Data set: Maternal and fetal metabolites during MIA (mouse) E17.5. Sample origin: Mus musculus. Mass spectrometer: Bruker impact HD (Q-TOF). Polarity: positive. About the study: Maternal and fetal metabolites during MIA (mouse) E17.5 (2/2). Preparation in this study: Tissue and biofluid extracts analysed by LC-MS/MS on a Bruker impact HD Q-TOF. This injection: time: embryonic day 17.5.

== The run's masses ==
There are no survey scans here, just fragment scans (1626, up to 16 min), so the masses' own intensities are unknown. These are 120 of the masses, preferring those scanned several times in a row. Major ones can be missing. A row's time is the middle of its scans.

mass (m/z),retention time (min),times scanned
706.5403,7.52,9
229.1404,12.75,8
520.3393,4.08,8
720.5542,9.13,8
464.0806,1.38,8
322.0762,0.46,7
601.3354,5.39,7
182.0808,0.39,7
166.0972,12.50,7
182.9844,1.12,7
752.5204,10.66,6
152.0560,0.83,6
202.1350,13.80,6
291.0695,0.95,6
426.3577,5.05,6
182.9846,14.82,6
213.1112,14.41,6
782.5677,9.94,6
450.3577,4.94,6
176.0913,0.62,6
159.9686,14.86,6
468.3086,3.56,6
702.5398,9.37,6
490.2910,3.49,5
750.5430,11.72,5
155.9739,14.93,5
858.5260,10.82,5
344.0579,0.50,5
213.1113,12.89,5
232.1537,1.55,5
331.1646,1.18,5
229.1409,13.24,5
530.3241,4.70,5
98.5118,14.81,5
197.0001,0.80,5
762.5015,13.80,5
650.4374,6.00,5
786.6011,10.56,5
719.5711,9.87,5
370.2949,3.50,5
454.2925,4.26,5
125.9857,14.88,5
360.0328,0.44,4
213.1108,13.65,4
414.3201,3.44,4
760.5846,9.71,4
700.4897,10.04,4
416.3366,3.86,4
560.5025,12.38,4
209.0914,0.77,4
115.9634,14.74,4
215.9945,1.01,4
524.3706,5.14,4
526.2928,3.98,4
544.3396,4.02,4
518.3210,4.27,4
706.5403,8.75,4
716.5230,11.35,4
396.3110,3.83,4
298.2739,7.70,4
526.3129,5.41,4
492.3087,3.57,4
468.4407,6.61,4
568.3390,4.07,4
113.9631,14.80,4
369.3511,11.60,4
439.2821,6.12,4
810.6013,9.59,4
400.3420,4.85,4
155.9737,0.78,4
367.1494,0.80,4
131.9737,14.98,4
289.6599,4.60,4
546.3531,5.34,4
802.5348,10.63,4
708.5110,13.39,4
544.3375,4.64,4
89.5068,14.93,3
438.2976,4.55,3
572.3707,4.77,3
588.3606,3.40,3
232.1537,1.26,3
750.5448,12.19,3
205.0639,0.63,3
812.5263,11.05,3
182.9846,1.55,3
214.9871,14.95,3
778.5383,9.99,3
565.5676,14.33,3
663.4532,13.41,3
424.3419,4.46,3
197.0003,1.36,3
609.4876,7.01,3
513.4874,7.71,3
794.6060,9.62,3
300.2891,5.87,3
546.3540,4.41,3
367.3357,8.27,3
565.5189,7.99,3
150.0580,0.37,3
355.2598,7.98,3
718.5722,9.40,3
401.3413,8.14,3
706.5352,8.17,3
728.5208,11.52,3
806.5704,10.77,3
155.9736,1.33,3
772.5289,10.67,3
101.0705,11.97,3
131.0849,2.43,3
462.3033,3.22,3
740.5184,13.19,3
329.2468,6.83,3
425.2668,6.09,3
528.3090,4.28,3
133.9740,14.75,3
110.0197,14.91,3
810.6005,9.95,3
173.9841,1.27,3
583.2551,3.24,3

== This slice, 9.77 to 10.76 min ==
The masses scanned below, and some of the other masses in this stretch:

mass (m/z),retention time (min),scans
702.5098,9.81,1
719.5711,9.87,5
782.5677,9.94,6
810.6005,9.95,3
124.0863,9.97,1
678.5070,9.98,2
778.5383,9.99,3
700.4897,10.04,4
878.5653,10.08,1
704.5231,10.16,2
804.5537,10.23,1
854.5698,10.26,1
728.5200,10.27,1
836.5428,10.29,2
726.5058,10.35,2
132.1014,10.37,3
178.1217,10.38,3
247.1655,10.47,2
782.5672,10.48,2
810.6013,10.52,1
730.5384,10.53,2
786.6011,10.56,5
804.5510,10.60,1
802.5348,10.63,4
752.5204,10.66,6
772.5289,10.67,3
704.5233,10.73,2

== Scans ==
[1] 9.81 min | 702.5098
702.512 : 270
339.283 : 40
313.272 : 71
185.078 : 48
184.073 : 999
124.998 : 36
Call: Lipid: PC 30:2 (C38H72NO8P, [M+H]+).
Annotated peaks: 702.512 C38H73NO8P+ (precursor); 313.272 C19H37O3+; 184.073 C5H15NO4P+

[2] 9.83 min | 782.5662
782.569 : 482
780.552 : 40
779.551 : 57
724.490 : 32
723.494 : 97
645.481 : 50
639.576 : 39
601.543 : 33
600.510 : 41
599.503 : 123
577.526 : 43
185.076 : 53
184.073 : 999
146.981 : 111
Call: Ion formula C42H82NNaO8P+; adduct and structure open. Class: Glycerophospholipids.
Annotated peaks: 782.569 C42H82NNaO8P+ (precursor); 723.494 C39H73NaO8P+ (C3H9N lost); 599.503 C39H67O4+; 146.981 C2H5NaO4P+

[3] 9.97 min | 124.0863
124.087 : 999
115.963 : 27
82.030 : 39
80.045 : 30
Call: Best ion formula, uncertain: C6H10N3+. This scan alone may not settle the call.

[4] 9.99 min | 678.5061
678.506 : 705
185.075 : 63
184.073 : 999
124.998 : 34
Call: Ion C36H73NO8P+, likely [M+H]+ of C36H72NO8P; structure open.
Annotated peaks: 678.506 C36H73NO8P+ (precursor); 184.073 C5H15NO4P+

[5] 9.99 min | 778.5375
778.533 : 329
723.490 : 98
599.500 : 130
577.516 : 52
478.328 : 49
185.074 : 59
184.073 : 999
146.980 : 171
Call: Ion C44H77NO8P+, likely [M+H]+ of C44H76NO8P; structure open.
Annotated peaks: 778.533 C44H77NO8P+ (precursor); 723.490 C41H72O8P+ (C3H5N lost); 599.500 C39H67O4+; 577.516 C37H69O4+; 478.328 C24H49NO6P+; 184.073 C5H15NO4P+

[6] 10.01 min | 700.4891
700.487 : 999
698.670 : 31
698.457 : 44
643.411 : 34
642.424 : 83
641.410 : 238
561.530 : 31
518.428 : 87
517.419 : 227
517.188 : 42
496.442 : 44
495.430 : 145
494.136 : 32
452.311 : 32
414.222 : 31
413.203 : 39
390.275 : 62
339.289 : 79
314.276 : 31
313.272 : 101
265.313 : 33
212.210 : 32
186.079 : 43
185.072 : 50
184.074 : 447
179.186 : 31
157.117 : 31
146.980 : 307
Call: Elutes with scan 4, and the two masses fit one molecule, C36H72NO8P, as [M+H]+ there and [M+Na]+ here. So this ion is probably C36H72NNaO8P+.
Annotated peaks: 700.487 C36H72NNaO8P+ (precursor); 452.311 C22H47NO6P+; 414.222 C17H37NO8P+; 413.203 C19H35NaO6P+; 339.289 C21H39O3+; 313.272 C19H37O3+

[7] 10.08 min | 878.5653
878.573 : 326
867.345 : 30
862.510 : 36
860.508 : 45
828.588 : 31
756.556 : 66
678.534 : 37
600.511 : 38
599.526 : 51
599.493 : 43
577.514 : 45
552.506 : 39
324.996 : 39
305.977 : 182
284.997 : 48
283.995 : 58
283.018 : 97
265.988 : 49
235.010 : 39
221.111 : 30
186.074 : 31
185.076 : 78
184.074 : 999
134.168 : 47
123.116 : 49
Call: Lipid: PC 44:12 (C52H80NO8P, [M+H]+).
Annotated peaks: 878.573 C52H81NO8P+ (precursor); 283.995 C10H7NO7P+; 184.074 C5H15NO4P+; 123.116 C9H15+

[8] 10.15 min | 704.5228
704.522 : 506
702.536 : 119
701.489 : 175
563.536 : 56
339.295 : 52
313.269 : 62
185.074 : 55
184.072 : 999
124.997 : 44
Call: Ion C38H75NO8P+, likely [M+H]+ of C38H74NO8P; structure open. Class: Glycerophospholipids. This scan alone may not settle the call.
Annotated peaks: 704.522 C38H75NO8P+ (precursor); 563.536 C37H71O3+; 184.072 C5H15NO4P+

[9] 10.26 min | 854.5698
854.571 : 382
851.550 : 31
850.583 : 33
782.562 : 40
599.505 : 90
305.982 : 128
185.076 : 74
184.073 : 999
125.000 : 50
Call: [M+H]+ of PC 42:10, C50H80NO8P.
Annotated peaks: 854.571 C50H81NO8P+ (precursor); 184.073 C5H15NO4P+; 125.000 C2H6O4P+

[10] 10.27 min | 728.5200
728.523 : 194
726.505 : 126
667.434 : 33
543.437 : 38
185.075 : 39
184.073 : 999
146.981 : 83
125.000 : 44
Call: Ion C40H75NO8P+, likely [M+H]+ of C40H74NO8P; structure open.
Annotated peaks: 728.523 C40H75NO8P+ (precursor); 184.073 C5H15NO4P+; 125.000 C2H6O4P+

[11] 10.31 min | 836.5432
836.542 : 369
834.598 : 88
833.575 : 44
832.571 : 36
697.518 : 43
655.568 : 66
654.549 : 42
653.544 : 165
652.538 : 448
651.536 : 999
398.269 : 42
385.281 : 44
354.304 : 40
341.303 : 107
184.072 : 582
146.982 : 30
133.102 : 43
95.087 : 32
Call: Ion C46H79NO10P+, likely [M+H]+ of C46H78NO10P; structure open.
Annotated peaks: 836.542 C46H79NO10P+ (precursor); 655.568 C43H75O4+; 398.269 C25H36NO3+; 341.303 C21H41O3+; 184.072 C5H15NO4P+

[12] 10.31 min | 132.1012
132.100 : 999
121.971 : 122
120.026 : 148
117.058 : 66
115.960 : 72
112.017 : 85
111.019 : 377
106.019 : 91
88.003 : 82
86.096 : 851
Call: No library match. Formula: undetermined. Losses from the precursor: CH2O2 to 86.096. Low-mass fragments fit 86.096 C5H12N+. Commonly read as 86.096 (leucine or isoleucine immonium), though other structures fit.

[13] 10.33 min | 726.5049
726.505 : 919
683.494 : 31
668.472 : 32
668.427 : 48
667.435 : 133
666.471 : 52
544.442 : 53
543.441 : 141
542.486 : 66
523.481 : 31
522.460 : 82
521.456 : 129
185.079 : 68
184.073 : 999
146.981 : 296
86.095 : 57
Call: Ion formula C38H74NNaO8P+; adduct and structure open. This scan alone may not settle the call.
Annotated peaks: 726.505 C38H74NNaO8P+ (precursor); 668.427 C34H64NNaO8P+ (C4H10 lost); 543.441 C35H59O4+; 521.456 C33H61O4+; 146.981 C2H5NaO4P+

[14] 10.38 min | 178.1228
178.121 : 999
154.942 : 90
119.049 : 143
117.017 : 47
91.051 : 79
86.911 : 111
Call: Ion formula C11H16NO+; adduct and structure open.

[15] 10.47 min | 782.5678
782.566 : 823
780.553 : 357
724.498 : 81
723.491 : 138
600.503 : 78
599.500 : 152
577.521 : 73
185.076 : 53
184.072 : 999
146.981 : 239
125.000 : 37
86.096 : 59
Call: Ion formula C42H82NNaO8P+; adduct and structure open.
Annotated peaks: 782.566 C42H82NNaO8P+ (precursor); 723.491 C39H73NaO8P+ (C3H9N lost); 146.981 C2H5NaO4P+; 86.096 C5H12N+

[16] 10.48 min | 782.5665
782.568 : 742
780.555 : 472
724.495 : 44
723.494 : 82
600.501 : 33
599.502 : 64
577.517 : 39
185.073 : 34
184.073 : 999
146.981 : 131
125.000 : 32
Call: Ion formula C42H82NNaO8P+; adduct and structure open. Class: Glycerophospholipids.
Annotated peaks: 782.568 C42H82NNaO8P+ (precursor); 723.494 C39H73NaO8P+ (C3H9N lost); 146.981 C2H5NaO4P+

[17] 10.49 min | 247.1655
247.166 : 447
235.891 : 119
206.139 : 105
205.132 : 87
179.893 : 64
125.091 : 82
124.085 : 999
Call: Best ion formula, uncertain: C12H19N6+. This scan alone may not settle the call. Much of the strong signal is not assigned to this ion.

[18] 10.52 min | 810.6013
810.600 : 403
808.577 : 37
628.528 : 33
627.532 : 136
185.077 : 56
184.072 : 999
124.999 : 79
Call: Ion C46H85NO8P+, likely [M+H]+ of C46H84NO8P; structure open.
Annotated peaks: 810.600 C46H85NO8P+ (precursor); 627.532 C41H71O4+; 184.072 C5H15NO4P+; 124.999 C2H6O4P+

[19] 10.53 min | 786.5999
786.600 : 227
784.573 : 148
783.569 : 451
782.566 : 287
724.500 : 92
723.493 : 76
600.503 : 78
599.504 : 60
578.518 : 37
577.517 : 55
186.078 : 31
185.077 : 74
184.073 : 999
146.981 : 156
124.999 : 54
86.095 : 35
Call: Ion formula C44H85NO8P+; adduct and structure open.

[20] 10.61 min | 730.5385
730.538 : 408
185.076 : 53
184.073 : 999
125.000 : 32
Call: Ion C40H77NO8P+, likely [M+H]+ of C40H76NO8P; structure open.
Annotated peaks: 730.538 C40H77NO8P+ (precursor); 184.073 C5H15NO4P+

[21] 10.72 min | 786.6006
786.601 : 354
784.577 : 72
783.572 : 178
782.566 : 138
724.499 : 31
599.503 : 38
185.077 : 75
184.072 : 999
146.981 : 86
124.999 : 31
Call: Ion formula C44H85NO8P+; adduct and structure open.
Annotated peaks: 786.601 C44H85NO8P+ (precursor); 184.072 C5H15NO4P+

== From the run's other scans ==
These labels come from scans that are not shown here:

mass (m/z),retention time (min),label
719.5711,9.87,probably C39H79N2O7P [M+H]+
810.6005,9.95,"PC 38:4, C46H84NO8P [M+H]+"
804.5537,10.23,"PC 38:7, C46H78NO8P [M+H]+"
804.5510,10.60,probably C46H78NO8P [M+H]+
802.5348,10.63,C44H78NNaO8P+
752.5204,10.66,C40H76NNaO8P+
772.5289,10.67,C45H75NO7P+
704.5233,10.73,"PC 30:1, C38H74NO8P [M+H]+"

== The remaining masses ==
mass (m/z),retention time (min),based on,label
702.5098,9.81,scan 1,"PC 30:2, C38H72NO8P [M+H]+"
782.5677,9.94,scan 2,C42H82NNaO8P+
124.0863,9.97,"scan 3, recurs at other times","tentatively C6H10N3+ (perhaps background, or a peak's tail)"
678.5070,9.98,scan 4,probably C36H72NO8P [M+H]+
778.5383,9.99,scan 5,probably C44H76NO8P [M+H]+
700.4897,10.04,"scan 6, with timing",probably [M+Na]+ of the molecule that gives 678.5070 (C36H72NO8P)
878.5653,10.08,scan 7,"PC 44:12, C52H80NO8P [M+H]+"
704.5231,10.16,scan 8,probably C38H74NO8P [M+H]+
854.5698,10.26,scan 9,"PC 42:10, C50H80NO8P [M+H]+"
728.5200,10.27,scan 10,probably C40H74NO8P [M+H]+
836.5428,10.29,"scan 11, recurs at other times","probably C46H78NO10P [M+H]+ (perhaps background, or a peak's tail)"
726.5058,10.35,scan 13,probably C38H74NNaO8P+
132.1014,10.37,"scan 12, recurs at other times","unknown (perhaps background, or a peak's tail)"
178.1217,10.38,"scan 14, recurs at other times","probably C11H16NO+ (perhaps background, or a peak's tail)"
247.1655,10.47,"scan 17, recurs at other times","tentatively C12H19N6+ (the spectrum may be mixed) (perhaps background, or a peak's tail)"
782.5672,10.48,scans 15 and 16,C42H82NNaO8P+
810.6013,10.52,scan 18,probably C46H84NO8P [M+H]+
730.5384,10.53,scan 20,probably C40H76NO8P [M+H]+
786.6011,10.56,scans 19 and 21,probably C44H85NO8P+

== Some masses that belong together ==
- At 9.98 min, 2 masses probably come from one molecule, C36H72NO8P: 678.5070 [M+H]+ and 700.4897 [M+Na]+.